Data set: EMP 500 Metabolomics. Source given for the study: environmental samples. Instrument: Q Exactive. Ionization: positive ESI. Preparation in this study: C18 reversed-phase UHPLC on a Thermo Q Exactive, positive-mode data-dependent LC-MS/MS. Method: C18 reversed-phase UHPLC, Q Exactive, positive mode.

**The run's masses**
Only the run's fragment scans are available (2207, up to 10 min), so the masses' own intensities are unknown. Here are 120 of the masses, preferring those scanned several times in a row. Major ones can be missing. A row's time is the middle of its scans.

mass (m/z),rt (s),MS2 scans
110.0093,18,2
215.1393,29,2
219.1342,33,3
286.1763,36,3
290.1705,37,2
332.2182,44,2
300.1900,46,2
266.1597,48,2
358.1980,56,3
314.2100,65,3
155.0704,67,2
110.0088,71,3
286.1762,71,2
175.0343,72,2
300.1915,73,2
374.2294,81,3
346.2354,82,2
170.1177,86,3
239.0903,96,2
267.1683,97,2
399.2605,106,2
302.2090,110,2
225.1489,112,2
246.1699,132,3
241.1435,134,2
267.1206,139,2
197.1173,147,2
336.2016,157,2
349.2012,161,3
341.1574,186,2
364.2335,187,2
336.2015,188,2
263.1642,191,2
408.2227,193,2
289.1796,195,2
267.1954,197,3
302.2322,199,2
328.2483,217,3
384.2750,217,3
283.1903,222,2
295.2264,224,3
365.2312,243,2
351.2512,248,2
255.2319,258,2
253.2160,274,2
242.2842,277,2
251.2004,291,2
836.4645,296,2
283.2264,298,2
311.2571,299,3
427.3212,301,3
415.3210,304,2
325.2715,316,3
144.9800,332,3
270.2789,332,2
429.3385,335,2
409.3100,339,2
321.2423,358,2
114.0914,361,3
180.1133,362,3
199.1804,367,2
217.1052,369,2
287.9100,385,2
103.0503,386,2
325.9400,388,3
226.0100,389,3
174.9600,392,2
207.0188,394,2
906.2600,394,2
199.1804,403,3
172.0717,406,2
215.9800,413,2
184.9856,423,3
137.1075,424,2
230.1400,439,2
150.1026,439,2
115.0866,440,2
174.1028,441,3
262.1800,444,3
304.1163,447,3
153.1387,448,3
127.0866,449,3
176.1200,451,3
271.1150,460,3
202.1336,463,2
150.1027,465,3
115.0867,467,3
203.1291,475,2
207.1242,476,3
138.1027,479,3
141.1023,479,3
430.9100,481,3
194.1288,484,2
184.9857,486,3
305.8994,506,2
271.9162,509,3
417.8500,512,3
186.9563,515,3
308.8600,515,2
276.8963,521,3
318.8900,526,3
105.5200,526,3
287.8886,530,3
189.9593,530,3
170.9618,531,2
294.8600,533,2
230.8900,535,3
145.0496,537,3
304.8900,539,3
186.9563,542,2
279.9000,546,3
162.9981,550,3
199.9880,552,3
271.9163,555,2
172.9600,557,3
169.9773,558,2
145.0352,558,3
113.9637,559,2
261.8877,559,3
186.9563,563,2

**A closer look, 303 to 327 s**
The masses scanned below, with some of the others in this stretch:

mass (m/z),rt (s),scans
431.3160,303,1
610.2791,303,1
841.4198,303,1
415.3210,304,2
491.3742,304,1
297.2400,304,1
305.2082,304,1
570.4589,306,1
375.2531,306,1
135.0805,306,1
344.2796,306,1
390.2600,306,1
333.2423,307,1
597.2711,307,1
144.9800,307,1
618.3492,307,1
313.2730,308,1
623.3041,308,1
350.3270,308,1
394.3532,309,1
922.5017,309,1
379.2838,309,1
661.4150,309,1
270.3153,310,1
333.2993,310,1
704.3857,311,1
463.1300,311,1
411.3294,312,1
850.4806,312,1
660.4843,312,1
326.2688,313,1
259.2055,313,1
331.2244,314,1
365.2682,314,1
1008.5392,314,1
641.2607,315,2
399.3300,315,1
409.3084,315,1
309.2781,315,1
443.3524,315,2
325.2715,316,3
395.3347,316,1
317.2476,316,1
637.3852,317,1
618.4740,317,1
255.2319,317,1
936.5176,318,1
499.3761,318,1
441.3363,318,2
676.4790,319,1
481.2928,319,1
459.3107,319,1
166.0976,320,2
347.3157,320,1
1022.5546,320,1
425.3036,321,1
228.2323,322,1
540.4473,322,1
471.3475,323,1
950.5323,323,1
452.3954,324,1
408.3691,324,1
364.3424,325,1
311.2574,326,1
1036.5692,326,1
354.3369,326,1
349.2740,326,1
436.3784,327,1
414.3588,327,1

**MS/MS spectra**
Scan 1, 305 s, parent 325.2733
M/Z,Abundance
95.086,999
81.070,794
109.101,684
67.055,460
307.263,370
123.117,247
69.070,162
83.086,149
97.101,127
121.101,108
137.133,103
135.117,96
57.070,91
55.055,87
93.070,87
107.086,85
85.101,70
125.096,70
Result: Composition C20H37O3+; not identified further. Confidence 1.00.
Fragment ions:
  m/z 55.055 C4H7+
  m/z 57.070 C4H9+
  m/z 67.055 C5H7+
  m/z 69.070 C5H9+
  m/z 81.070 C6H9+
  m/z 83.086 C6H11+
  m/z 85.101 C6H13+
  m/z 93.070 C7H9+
  m/z 95.086 C7H11+
  m/z 97.101 C7H13+
  m/z 107.086 C8H11+
  m/z 109.101 C8H13+
  m/z 123.117 C9H15+
  m/z 125.096 C8H13O+
  m/z 135.117 C10H15+
  m/z 137.133 C10H17+
  m/z 307.263 C20H35O2+ (H2O lost)

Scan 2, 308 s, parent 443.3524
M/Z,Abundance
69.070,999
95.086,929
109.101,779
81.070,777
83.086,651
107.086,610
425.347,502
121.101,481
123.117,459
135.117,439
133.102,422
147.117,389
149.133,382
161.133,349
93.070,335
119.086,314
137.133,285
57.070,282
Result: Level 3: related to the [M+H-H2O]+ ion of 22R-hydroxycholesterol (LMST01010086), CC(C)CCC(O)C(C)C1CCC2C3CC=C4CC(O)CCC4(C)C3CCC12C, with +C2H2O2 (+58.0055 Da). That gives C29H47O3+. The link is tentative.
Fragment ions:
  m/z 57.070 C4H9+
  m/z 69.070 C5H9+
  m/z 81.070 C6H9+
  m/z 83.086 C6H11+
  m/z 93.070 C7H9+
  m/z 95.086 C7H11+
  m/z 107.086 C8H11+
  m/z 109.101 C8H13+
  m/z 119.086 C9H11+
  m/z 123.117 C9H15+
  m/z 133.102 C10H13+
  m/z 135.117 C10H15+
  m/z 147.117 C11H15+
  m/z 149.133 C11H17+
  m/z 161.133 C12H17+

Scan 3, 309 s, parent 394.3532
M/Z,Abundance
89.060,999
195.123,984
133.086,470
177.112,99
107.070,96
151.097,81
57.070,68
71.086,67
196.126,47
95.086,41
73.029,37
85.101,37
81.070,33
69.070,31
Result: Ion C21H48NO5+, likely [M+NH4]+ of C21H44O5; structure open. Confidence 0.98.
Structure candidates for C21H44O5 [M+NH4]+, most likely first:
  2-[2-[2-(2-tridecoxyethoxy)ethoxy]ethoxy]ethanol, CCCCCCCCCCCCCOCCOCCOCCOCCO (0.13)
  2-[2-[2-(2-tridecan-7-yloxyethoxy)ethoxy]ethoxy]ethanol, CCCCCCC(CCCCCC)OCCOCCOCCOCCO (0.06)
  CCCCCCCCCCCC(C)OCCOCCOCCOCCO (in silico) (0.04)
  something else (0.77)
Fragment ions:
  m/z 57.070 C4H9+
  m/z 71.086 C5H11+
  m/z 95.086 C7H11+
  m/z 107.070 C4H11O3+
  m/z 151.097 C6H15O4+
  m/z 195.123 C8H19O5+

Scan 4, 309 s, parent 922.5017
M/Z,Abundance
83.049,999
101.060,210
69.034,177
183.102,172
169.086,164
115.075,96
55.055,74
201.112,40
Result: Low-mass fragments fit 69.034 C4H5O+, 55.055 C4H7+.

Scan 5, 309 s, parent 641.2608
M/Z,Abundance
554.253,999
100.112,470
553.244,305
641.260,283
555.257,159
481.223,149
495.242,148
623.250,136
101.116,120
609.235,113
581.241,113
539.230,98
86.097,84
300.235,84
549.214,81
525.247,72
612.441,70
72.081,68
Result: Ion C35H37N4O8+, likely [M+H]+ of C35H36N4O8; structure open. Confidence 0.89. Class: Tetrapyrroles and derivatives.
Fragment ions:
  m/z 72.081 C4H10N+
  m/z 86.097 C5H12N+
  m/z 100.112 C6H14N+
  m/z 539.230 C31H31N4O5+
  m/z 549.214 C32H29N4O5+ (C3H8O3 lost)
  m/z 553.244 C32H33N4O5+ (C3H4O3 lost)
  m/z 581.241 C33H33N4O6+ (C2H4O2 lost)
  m/z 609.235 C34H33N4O7+ (CH4O lost)
  m/z 623.250 C35H35N4O7+ (H2O lost)
  m/z 641.260 precursor

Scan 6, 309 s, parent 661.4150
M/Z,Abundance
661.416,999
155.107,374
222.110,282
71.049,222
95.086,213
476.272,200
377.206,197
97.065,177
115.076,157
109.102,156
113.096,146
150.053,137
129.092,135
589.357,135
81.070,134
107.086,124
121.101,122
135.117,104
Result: Ion C33H58N4NaO8+, likely [M+Na]+ of C33H58N4O8; structure open. This scan alone may not settle the call. Confidence 0.80.
Structure candidates for C33H58N4O8 [M+Na]+, most likely first:
  Sporidesmolide-I, CC(C)CC1N=C(O)C(C(C)C)N=C(O)C(C(C)C)OC(=O)C(CC(C)C)N(C)C(=O)C(C(C)C)N=C(O)C(C(C)C)OC1=O (0.12)
  CC(C)CC1NC(=O)C(C(C)C)NC(=O)CC(C)COC(=O)C(CC(C)C)N(C)C(=O)C(C(C)C)NC(=O)C(C(C)C)OC1=O (0.10)
  something else (0.78)
Fragment ions:
  m/z 71.049 C4H7O+
  m/z 81.070 C6H9+
  m/z 95.086 C7H11+
  m/z 97.065 C6H9O+
  m/z 107.086 C8H11+
  m/z 109.102 C8H13+
  m/z 113.096 C7H13O+
  m/z 115.076 C6H11O2+
  m/z 129.092 C7H13O2+
  m/z 135.117 C10H15+
  m/z 150.053 C6H9NNaO2+
  m/z 155.107 C9H15O2+
  m/z 222.110 C10H17NNaO3+
  m/z 476.272 C23H39N3NaO6+
  m/z 661.416 precursor

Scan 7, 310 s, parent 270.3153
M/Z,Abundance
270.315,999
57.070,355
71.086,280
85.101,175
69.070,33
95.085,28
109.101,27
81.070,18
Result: Composition C18H40N+; not identified further. Confidence 1.00.
Fragment ions:
  m/z 57.070 C4H9+
  m/z 69.070 C5H9+
  m/z 71.086 C5H11+
  m/z 85.101 C6H13+
  m/z 270.315 precursor

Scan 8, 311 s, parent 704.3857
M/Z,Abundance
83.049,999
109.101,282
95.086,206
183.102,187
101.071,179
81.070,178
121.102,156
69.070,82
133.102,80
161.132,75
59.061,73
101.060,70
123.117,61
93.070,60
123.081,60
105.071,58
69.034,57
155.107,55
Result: Ion C34H58NO14+, likely [M+NH4]+ of C34H54O14; structure open. Confidence 0.72.
Fragment ions:
  m/z 69.034 C4H5O+
  m/z 69.070 C5H9+
  m/z 81.070 C6H9+
  m/z 83.049 C5H7O+
  m/z 93.070 C7H9+
  m/z 95.086 C7H11+
  m/z 101.060 C5H9O2+
  m/z 105.071 C8H9+
  m/z 109.101 C8H13+
  m/z 123.081 C8H11O+
  m/z 123.117 C9H15+
  m/z 133.102 C10H13+
  m/z 155.107 C9H15O2+
  m/z 161.132 C12H17+
  m/z 183.102 C10H15O3+

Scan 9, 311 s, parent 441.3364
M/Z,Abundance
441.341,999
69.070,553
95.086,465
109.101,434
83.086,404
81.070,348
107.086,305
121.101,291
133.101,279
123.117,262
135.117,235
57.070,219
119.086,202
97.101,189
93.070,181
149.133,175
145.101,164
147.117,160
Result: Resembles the [M+H-H2O]+ spectrum of enoxolone (CC1(C(=O)O)CCC2(C)CCC3(C)C(=CC(=O)C4C5(C)CCC(O)C(C)(C)C5CCC43C)C2C1, m/z 453.3363); the precursor differs by -C. Ion formula C29H45O3+. The link is tentative.
Fragment ions:
  m/z 57.070 C4H9+
  m/z 69.070 C5H9+
  m/z 81.070 C6H9+
  m/z 83.086 C6H11+
  m/z 93.070 C7H9+
  m/z 95.086 C7H11+
  m/z 97.101 C7H13+
  m/z 107.086 C8H11+
  m/z 109.101 C8H13+
  m/z 119.086 C9H11+
  m/z 123.117 C9H15+
  m/z 133.101 C10H13+
  m/z 135.117 C10H15+
  m/z 145.101 C11H13+
  m/z 147.117 C11H15+
  m/z 149.133 C11H17+
  m/z 441.341 precursor

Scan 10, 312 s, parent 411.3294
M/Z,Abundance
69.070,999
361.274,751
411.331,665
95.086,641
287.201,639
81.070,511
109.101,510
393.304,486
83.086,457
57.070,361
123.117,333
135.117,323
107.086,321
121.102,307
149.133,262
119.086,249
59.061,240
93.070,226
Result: Low-mass fragments fit 149.133 C11H17+, 135.117 C10H15+, 123.117 C9H15+, 119.086 C9H11+, 109.101 C8H13+, 107.086 C8H11+, 95.086 C7H11+, 93.070 C7H9+, 83.086 C6H11+, 81.070 C6H9+, 69.070 C5H9+, 59.061 C2H7N2+, 57.070 C4H9+.

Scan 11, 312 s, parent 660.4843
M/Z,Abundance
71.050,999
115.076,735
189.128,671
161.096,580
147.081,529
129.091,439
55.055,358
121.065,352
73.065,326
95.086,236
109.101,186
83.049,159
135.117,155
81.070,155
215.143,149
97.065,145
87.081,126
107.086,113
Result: Low-mass fragments fit 135.117 C10H15+, 109.101 C8H13+, 107.086 C8H11+, 95.086 C7H11+, 81.070 C6H9+, 55.055 C4H7+. Candidate ion formulas, none certain: C39H66NO7+ 0.50.

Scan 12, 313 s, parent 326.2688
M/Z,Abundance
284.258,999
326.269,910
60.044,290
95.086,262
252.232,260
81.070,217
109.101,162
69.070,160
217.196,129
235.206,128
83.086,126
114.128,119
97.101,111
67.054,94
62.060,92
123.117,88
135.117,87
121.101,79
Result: Composition C19H36NO3+; not identified further. Confidence 0.98.
Fragment ions:
  m/z 60.044 C2H6NO+
  m/z 62.060 C2H8NO+
  m/z 67.054 C5H7+
  m/z 69.070 C5H9+
  m/z 81.070 C6H9+
  m/z 83.086 C6H11+
  m/z 95.086 C7H11+
  m/z 97.101 C7H13+
  m/z 109.101 C8H13+
  m/z 114.128 C7H16N+
  m/z 123.117 C9H15+
  m/z 135.117 C10H15+
  m/z 217.196 C16H25+
  m/z 235.206 C16H27O+ (C3H9NO2 lost)
  m/z 252.232 C16H30NO+ (C3H6O2 lost)
  m/z 284.258 C17H34NO2+ (C2H2O lost)
  m/z 326.269 precursor

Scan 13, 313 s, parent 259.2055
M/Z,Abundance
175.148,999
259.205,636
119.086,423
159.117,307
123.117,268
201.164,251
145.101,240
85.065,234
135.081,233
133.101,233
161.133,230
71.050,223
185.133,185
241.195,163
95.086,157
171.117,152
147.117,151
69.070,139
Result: Composition C18H27O+; not identified further. Confidence 1.00.
Fragment ions:
  m/z 69.070 C5H9+
  m/z 71.050 C4H7O+
  m/z 85.065 C5H9O+
  m/z 95.086 C7H11+
  m/z 119.086 C9H11+
  m/z 123.117 C9H15+
  m/z 133.101 C10H13+
  m/z 135.081 C9H11O+
  m/z 145.101 C11H13+
  m/z 147.117 C11H15+
  m/z 159.117 C12H15+
  m/z 161.133 C12H17+ (C6H10O lost)
  m/z 171.117 C13H15+ (C5H12O lost)
  m/z 175.148 C13H19+ (C5H8O lost)
  m/z 185.133 C14H17+ (C4H10O lost)
  m/z 201.164 C15H21+ (C3H6O lost)
  m/z 241.195 C18H25+ (H2O lost)
  m/z 259.205 precursor

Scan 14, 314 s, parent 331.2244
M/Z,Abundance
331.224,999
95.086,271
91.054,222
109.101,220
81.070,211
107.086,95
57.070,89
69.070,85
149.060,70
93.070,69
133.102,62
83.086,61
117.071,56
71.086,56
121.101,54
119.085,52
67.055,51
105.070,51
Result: Ion C19H32NaO3+, likely [M+Na]+ of C19H32O3; structure open. Another ion of the same compound would help confirm this. Confidence 0.76.
Fragment ions:
  m/z 57.070 C4H9+
  m/z 67.055 C5H7+
  m/z 69.070 C5H9+
  m/z 71.086 C5H11+
  m/z 81.070 C6H9+
  m/z 83.086 C6H11+
  m/z 91.054 C7H7+
  m/z 93.070 C7H9+
  m/z 95.086 C7H11+
  m/z 105.070 C8H9+
  m/z 107.086 C8H11+
  m/z 109.101 C8H13+
  m/z 117.071 C9H9+
  m/z 119.085 C9H11+
  m/z 133.102 C10H13+
  m/z 149.060 C9H9O2+
  m/z 331.224 precursor

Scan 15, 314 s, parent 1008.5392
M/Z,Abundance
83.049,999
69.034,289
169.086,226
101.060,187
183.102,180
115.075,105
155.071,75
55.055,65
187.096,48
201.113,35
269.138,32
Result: Ion formula probably C48H82NO21+. Confidence 0.58.
Fragment ions:
  m/z 55.055 C4H7+
  m/z 69.034 C4H5O+
  m/z 83.049 C5H7O+
  m/z 101.060 C5H9O2+
  m/z 115.075 C6H11O2+
  m/z 155.071 C8H11O3+
  m/z 169.086 C9H13O3+
  m/z 183.102 C10H15O3+
  m/z 187.096 C9H15O4+

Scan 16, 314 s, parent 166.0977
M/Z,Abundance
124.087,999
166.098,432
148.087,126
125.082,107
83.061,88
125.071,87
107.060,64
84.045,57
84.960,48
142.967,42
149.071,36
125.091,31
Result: Ion C8H12N3O+, likely [M+H]+ of C8H11N3O; structure open. Confidence 0.88.
Structure candidates for C8H11N3O [M+H]+, most likely first:
  N-(2,5-dimethylpyrimidin-4-yl)acetamide, CC(=O)Nc1nc(C)ncc1C (in silico) (0.09)
  CC(=O)Nc1cnc(C)nc1C (in silico) (0.04)
  CC(=O)Nc1nc(C)cnc1C (in silico) (0.04)
  something else (0.83)
Fragment ions:
  m/z 83.061 C4H7N2+ (C4H5NO lost)
  m/z 84.045 C4H6NO+ (C4H6N2 lost)
  m/z 107.060 C6H7N2+ (C2H5NO lost)
  m/z 124.087 C6H10N3+ (C2H2O lost)
  m/z 125.071 C6H9N2O+ (C2H3N lost)
  m/z 148.087 C8H10N3+ (H2O lost)
  m/z 166.098 precursor

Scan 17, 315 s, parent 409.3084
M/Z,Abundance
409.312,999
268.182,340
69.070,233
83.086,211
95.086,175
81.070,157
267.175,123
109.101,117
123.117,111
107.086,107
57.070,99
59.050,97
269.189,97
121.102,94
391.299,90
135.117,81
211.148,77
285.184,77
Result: Composition C28H41O2+; not identified further. Confidence 1.00.
Fragment ions:
  m/z 57.070 C4H9+
  m/z 59.050 C3H7O+
  m/z 69.070 C5H9+
  m/z 81.070 C6H9+
  m/z 83.086 C6H11+
  m/z 95.086 C7H11+
  m/z 107.086 C8H11+
  m/z 109.101 C8H13+
  m/z 123.117 C9H15+
  m/z 135.117 C10H15+
  m/z 211.148 C16H19+
  m/z 267.175 C19H23O+
  m/z 268.182 C19H24O+•
  m/z 269.189 C19H25O+
  m/z 285.184 C19H25O2+
  m/z 391.299 C28H39O+ (H2O lost)
  m/z 409.312 precursor

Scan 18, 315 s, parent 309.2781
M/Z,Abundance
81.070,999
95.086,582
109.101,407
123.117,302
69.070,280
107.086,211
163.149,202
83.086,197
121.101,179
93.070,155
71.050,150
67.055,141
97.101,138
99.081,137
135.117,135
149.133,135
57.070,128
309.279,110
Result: Composition C20H37O2+; not identified further. Confidence 1.00.
Fragment ions:
  m/z 57.070 C4H9+
  m/z 67.055 C5H7+
  m/z 69.070 C5H9+
  m/z 71.050 C4H7O+
  m/z 81.070 C6H9+
  m/z 83.086 C6H11+
  m/z 93.070 C7H9+
  m/z 95.086 C7H11+
  m/z 97.101 C7H13+
  m/z 99.081 C6H11O+
  m/z 107.086 C8H11+
  m/z 109.101 C8H13+
  m/z 123.117 C9H15+
  m/z 135.117 C10H15+
  m/z 149.133 C11H17+
  m/z 163.149 C12H19+
  m/z 309.279 precursor

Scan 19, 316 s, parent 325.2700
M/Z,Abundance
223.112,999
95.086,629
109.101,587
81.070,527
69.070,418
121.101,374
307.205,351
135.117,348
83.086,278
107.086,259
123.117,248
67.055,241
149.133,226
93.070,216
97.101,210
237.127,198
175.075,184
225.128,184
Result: Low-mass fragments fit 123.117 C9H15+, 109.101 C8H13+, 107.086 C8H11+, 97.101 C7H13+, 95.086 C7H11+, 93.070 C7H9+, 83.086 C6H11+, 81.070 C6H9+, 69.070 C5H9+, 67.055 C5H7+.

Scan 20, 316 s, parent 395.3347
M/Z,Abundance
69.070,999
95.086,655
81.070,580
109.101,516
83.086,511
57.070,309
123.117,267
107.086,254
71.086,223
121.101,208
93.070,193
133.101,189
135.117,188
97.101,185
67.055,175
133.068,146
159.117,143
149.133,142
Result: Ion formula probably C21H47O6+. Another ion of the same compound would help confirm this. Confidence 0.59.
Fragment ions:
  m/z 57.070 C4H9+
  m/z 67.055 C5H7+
  m/z 69.070 C5H9+
  m/z 71.086 C5H11+
  m/z 81.070 C6H9+
  m/z 83.086 C6H11+
  m/z 93.070 C7H9+
  m/z 95.086 C7H11+
  m/z 97.101 C7H13+
  m/z 107.086 C8H11+
  m/z 109.101 C8H13+
  m/z 123.117 C9H15+
  m/z 133.101 C10H13+
  m/z 135.117 C10H15+
  m/z 149.133 C11H17+
  m/z 159.117 C12H15+

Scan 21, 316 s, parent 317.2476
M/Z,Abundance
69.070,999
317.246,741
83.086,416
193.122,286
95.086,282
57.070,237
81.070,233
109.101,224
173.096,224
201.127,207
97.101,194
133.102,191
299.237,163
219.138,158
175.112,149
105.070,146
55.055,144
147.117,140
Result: Ion C21H33O2+, likely [M+H]+ of C21H32O2; structure open. Confidence 0.84.
Structure candidates for C21H32O2 [M+H]+, most likely first:
  CC(C)C(C)C=CC(C)C1CCC2C3=CC(=O)OC3CCC21C (in silico) (0.13)
  something else (0.87)
Fragment ions:
  m/z 55.055 C4H7+
  m/z 57.070 C4H9+
  m/z 69.070 C5H9+
  m/z 81.070 C6H9+
  m/z 83.086 C6H11+
  m/z 95.086 C7H11+
  m/z 97.101 C7H13+
  m/z 105.070 C8H9+
  m/z 109.101 C8H13+
  m/z 133.102 C10H13+
  m/z 147.117 C11H15+
  m/z 173.096 C12H13O+
  m/z 175.112 C12H15O+
  m/z 193.122 C12H17O2+
  m/z 201.127 C14H17O+
  m/z 219.138 C14H19O2+ (C7H14 lost)
  m/z 299.237 C21H31O+ (H2O lost)
  m/z 317.246 precursor

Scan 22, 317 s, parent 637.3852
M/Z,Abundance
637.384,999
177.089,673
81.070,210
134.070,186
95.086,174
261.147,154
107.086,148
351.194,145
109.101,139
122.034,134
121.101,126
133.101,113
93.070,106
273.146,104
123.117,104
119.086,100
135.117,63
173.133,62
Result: Low-mass fragments fit 173.133 C13H17+, 135.117 C10H15+, 133.101 C10H13+, 123.117 C9H15+, 122.034 C5H4N3O+, 119.086 C9H11+, 109.101 C8H13+, 107.086 C8H11+, 95.086 C7H11+, 93.070 C7H9+, 81.070 C6H9+.

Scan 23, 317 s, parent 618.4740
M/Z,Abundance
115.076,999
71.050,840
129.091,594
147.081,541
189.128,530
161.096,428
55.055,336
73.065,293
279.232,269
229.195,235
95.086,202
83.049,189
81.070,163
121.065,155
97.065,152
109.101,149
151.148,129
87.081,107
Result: Ion formula probably C37H64NO6+. Confidence 0.63.
Fragment ions:
  m/z 55.055 C4H7+
  m/z 71.050 C4H7O+
  m/z 73.065 C4H9O+
  m/z 81.070 C6H9+
  m/z 83.049 C5H7O+
  m/z 87.081 C5H11O+
  m/z 95.086 C7H11+
  m/z 97.065 C6H9O+
  m/z 109.101 C8H13+
  m/z 115.076 C6H11O2+
  m/z 121.065 C8H9O+
  m/z 129.091 C7H13O2+
  m/z 147.081 C10H11O+
  m/z 151.148 C11H19+
  m/z 161.096 C11H13O+
  m/z 189.128 C13H17O+
  m/z 229.195 C17H25+
  m/z 279.232 C18H31O2+

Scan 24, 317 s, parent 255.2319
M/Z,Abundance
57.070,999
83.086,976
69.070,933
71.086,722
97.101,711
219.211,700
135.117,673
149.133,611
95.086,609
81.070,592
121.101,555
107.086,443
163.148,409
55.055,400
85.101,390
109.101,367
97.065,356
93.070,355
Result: Composition C16H31O2+; not identified further. Confidence 1.00.
Fragment ions:
  m/z 55.055 C4H7+
  m/z 57.070 C4H9+
  m/z 69.070 C5H9+
  m/z 71.086 C5H11+
  m/z 81.070 C6H9+
  m/z 83.086 C6H11+
  m/z 85.101 C6H13+
  m/z 93.070 C7H9+
  m/z 95.086 C7H11+
  m/z 97.065 C6H9O+
  m/z 97.101 C7H13+
  m/z 107.086 C8H11+
  m/z 109.101 C8H13+
  m/z 135.117 C10H15+
  m/z 219.211 C16H27+ (2 H2O lost)

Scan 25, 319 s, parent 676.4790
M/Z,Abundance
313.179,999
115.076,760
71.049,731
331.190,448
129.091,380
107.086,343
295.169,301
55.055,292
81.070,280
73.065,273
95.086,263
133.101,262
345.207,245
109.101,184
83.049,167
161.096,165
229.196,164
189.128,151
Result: Low-mass fragments fit 133.101 C10H13+, 109.101 C8H13+, 107.086 C8H11+, 95.086 C7H11+, 81.070 C6H9+, 55.055 C4H7+. Candidate ion formulas, none certain: C39H66NO8+ 0.40.

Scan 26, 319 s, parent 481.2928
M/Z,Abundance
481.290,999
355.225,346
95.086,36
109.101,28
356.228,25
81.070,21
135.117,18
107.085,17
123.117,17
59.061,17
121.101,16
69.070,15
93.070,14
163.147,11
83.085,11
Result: Ion C28H42NaO5+, likely [M+Na]+ of C28H42O5; structure open. Confidence 0.90.
Fragment ions:
  m/z 69.070 C5H9+
  m/z 81.070 C6H9+
  m/z 95.086 C7H11+
  m/z 107.085 C8H11+
  m/z 109.101 C8H13+
  m/z 123.117 C9H15+
  m/z 135.117 C10H15+
  m/z 481.290 precursor

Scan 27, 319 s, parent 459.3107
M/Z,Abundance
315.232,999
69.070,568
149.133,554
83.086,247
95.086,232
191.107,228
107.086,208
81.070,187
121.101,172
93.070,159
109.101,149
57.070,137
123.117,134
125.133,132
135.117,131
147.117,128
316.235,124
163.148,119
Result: Appears at about the same time as scan 26, and together they fit one molecule, C28H42O5, as [M+Na]+ there and [M+H]+ here. Tentatively Chaxine B, CC(C)C(C)C=CC(C)C1CCC2C(=CC(=O)OC3(C)CCC(O)CC3=O)C(=O)CCC21C or a related isomer (C28H42O5, [M+H]+). Confidence 0.51. Class: Prenol lipids.
Structure candidates for C28H42O5 [M+H]+, most likely first:
  Chaxine B, CC(C)C(C)C=CC(C)C1CCC2C(=CC(=O)OC3(C)CCC(O)CC3=O)C(=O)CCC21C (0.41)
  CC(C)C(C)C=CC(C)C1CCC2C(=CC(=O)OC3CCC(C)(O)C(=O)C3)C(=O)CCC21C (0.16)
  something else (0.43)
Fragment ions:
  m/z 57.070 C4H9+
  m/z 69.070 C5H9+
  m/z 81.070 C6H9+
  m/z 83.086 C6H11+
  m/z 93.070 C7H9+
  m/z 95.086 C7H11+
  m/z 107.086 C8H11+
  m/z 109.101 C8H13+
  m/z 123.117 C9H15+
  m/z 125.133 C9H17+
  m/z 135.117 C10H15+
  m/z 147.117 C11H15+
  m/z 149.133 C11H17+
  m/z 163.148 C12H19+
  m/z 191.107 C12H15O2+
  m/z 315.232 C21H31O2+

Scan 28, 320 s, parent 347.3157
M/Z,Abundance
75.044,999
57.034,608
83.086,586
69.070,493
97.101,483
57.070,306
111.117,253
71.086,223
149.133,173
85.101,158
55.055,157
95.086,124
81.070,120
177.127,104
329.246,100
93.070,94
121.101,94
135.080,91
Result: Ion C20H43O4+, likely [M+H]+ of C20H42O4; structure open. Confidence 0.96.
Structure candidates for C20H42O4 [M+H]+, most likely first:
  3-(2-hydroxyheptadecoxy)propane-1,2-diol, CCCCCCCCCCCCCCCC(O)COCC(O)CO (0.05)
  1-O-(2R-methoxy-hexadecyl)-glycerol, CCCCCCCCCCCCCCC(COCC(O)CO)OC (0.05)
  something else (0.90)
Fragment ions:
  m/z 55.055 C4H7+
  m/z 57.034 C3H5O+
  m/z 57.070 C4H9+
  m/z 69.070 C5H9+
  m/z 71.086 C5H11+
  m/z 75.044 C3H7O2+
  m/z 81.070 C6H9+
  m/z 83.086 C6H11+
  m/z 85.101 C6H13+
  m/z 93.070 C7H9+
  m/z 95.086 C7H11+
  m/z 97.101 C7H13+
  m/z 111.117 C8H15+
  m/z 149.133 C11H17+

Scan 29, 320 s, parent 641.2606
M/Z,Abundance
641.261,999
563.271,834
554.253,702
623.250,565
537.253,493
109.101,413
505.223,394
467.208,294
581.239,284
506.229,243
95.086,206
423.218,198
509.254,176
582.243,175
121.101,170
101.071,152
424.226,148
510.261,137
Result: Ion formula probably C35H37N4O8+. Confidence 0.76.
Fragment ions:
  m/z 95.086 C7H11+
  m/z 101.071 C4H9N2O+
  m/z 109.101 C8H13+
  m/z 506.229 C28H32N3O6+
  m/z 510.261 C31H34N4O3+•
  m/z 537.253 C32H33N4O4+
  m/z 581.239 C33H33N4O6+ (C2H4O2 lost)
  m/z 623.250 C35H35N4O7+ (H2O lost)
  m/z 641.261 precursor

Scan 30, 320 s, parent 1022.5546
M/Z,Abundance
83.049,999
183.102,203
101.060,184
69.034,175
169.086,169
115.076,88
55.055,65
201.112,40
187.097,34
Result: Ion formula probably C49H84NO21+. Confidence 0.51.
Fragment ions:
  m/z 55.055 C4H7+
  m/z 69.034 C4H5O+
  m/z 83.049 C5H7O+
  m/z 101.060 C5H9O2+
  m/z 115.076 C6H11O2+
  m/z 169.086 C9H13O3+
  m/z 183.102 C10H15O3+
  m/z 201.112 C10H17O4+

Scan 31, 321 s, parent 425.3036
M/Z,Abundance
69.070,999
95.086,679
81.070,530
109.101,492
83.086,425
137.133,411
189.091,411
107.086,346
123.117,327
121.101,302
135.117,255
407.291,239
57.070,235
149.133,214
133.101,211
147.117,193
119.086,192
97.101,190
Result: Level 3: related to the [M+H]+ ion of Ergosterol peroxide, CC(C)C(C)C=CC(C)C1CCC2C1(C)CCC1C23C=CC2(CC(O)CCC12C)OO3, with -H4 (-4.0313 Da). Ion C28H41O3+, neutral C28H40O3. The formula is firmer than the structure.
Fragment ions:
  m/z 57.070 C4H9+
  m/z 69.070 C5H9+
  m/z 81.070 C6H9+
  m/z 83.086 C6H11+
  m/z 95.086 C7H11+
  m/z 97.101 C7H13+
  m/z 107.086 C8H11+
  m/z 109.101 C8H13+
  m/z 119.086 C9H11+
  m/z 123.117 C9H15+
  m/z 133.101 C10H13+
  m/z 135.117 C10H15+
  m/z 137.133 C10H17+
  m/z 147.117 C11H15+
  m/z 149.133 C11H17+

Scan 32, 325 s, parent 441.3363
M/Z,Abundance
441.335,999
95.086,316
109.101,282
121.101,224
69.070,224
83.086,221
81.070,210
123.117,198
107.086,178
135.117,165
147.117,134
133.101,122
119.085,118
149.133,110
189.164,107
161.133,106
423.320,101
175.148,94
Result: Composition C29H45O3+; not identified further. Confidence 1.00.
Fragment ions:
  m/z 69.070 C5H9+
  m/z 81.070 C6H9+
  m/z 83.086 C6H11+
  m/z 95.086 C7H11+
  m/z 107.086 C8H11+
  m/z 109.101 C8H13+
  m/z 119.085 C9H11+
  m/z 123.117 C9H15+
  m/z 133.101 C10H13+
  m/z 135.117 C10H15+
  m/z 147.117 C11H15+
  m/z 149.133 C11H17+
  m/z 161.133 C12H17+
  m/z 175.148 C13H19+
  m/z 189.164 C14H21+
  m/z 441.335 precursor

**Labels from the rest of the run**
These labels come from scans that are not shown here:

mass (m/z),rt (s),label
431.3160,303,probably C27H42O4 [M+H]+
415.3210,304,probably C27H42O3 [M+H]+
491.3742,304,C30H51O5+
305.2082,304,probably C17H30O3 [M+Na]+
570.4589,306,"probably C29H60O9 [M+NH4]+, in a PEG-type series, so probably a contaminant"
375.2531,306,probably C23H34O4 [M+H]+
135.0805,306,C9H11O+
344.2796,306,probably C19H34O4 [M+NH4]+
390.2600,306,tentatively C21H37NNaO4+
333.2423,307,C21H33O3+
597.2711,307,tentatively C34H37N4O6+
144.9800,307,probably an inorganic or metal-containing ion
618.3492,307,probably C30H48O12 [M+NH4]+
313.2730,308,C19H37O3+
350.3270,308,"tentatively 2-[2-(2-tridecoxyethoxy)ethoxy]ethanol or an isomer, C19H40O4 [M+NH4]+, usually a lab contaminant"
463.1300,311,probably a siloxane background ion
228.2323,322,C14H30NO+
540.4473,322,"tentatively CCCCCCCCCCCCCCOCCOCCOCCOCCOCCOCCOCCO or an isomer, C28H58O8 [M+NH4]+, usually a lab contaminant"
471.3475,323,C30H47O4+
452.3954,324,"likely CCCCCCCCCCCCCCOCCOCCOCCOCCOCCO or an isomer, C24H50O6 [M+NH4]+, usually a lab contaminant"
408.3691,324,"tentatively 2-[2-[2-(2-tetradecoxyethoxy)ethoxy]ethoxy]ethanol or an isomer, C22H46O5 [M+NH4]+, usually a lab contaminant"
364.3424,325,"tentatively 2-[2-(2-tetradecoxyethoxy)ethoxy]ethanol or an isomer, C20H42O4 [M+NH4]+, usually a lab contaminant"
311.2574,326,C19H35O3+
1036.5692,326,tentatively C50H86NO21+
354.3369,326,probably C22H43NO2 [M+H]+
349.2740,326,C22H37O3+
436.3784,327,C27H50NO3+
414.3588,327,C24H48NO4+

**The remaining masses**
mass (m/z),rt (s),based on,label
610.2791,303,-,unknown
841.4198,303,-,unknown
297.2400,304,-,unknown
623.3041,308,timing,probably [M+Na]+ of the molecule that gives 618.3492 (C30H48O12)
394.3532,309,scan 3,"probably C21H44O5 [M+NH4]+, in a PEG-type series, so probably a contaminant"
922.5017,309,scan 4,unknown
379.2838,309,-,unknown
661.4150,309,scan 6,probably C33H58N4O8 [M+Na]+
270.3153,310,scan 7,C18H40N+
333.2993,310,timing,"probably [M+H]+ of the molecule that gives 350.3270 (tentatively 2-[2-(2-tridecoxyethoxy)ethoxy]ethanol or an isomer), usually a lab contaminant"
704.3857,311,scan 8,probably C34H54O14 [M+NH4]+
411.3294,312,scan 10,unknown
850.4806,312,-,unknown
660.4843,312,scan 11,unknown
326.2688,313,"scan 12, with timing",probably [M+NH4]+ of the molecule that gives 331.2244 (C19H32O3)
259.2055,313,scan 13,C18H27O+
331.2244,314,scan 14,probably C19H32O3 [M+Na]+
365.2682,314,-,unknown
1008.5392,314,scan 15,tentatively C48H82NO21+
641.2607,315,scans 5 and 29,probably C35H36N4O8 [M+H]+
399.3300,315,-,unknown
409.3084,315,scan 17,C28H41O2+
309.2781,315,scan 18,C20H37O2+
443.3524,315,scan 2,C29H47O3+
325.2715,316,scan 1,C20H37O3+
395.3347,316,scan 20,tentatively C21H47O6+
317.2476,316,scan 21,probably C21H32O2 [M+H]+
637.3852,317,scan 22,unknown
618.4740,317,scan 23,tentatively C37H64NO6+
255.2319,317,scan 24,C16H31O2+
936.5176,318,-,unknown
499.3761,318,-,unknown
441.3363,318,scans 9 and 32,C29H45O3+
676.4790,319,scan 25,unknown
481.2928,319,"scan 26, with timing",probably [M+Na]+ of the molecule that gives 459.3107 (tentatively Chaxine B or an isomer)
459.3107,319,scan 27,"tentatively Chaxine B or an isomer, C28H42O5 [M+H]+"
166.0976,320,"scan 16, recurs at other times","probably C8H11N3O [M+H]+ (perhaps background, or a peak's tail)"
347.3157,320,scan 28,probably C20H42O4 [M+H]+
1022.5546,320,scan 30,tentatively C49H84NO21+
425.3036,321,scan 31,probably C28H40O3 [M+H]+
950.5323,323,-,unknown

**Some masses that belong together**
- At 307 s, 2 masses probably come from one molecule, C30H48O12: 618.3492 [M+NH4]+ and 623.3041 [M+Na]+.
- At 308 s, 2 masses probably come from one molecule, tentatively 2-[2-(2-tridecoxyethoxy)ethoxy]ethanol or an isomer (C19H40O4), usually a lab contaminant: 350.3270 [M+NH4]+ and 333.2993 [M+H]+.
- At 314 s, 2 masses probably come from one molecule, C19H32O3: 331.2244 [M+Na]+ and 326.2688 [M+NH4]+.
- At 319 s, 2 masses probably come from one molecule, tentatively Chaxine B or an isomer (C28H42O5): 459.3107 [M+H]+ and 481.2928 [M+Na]+.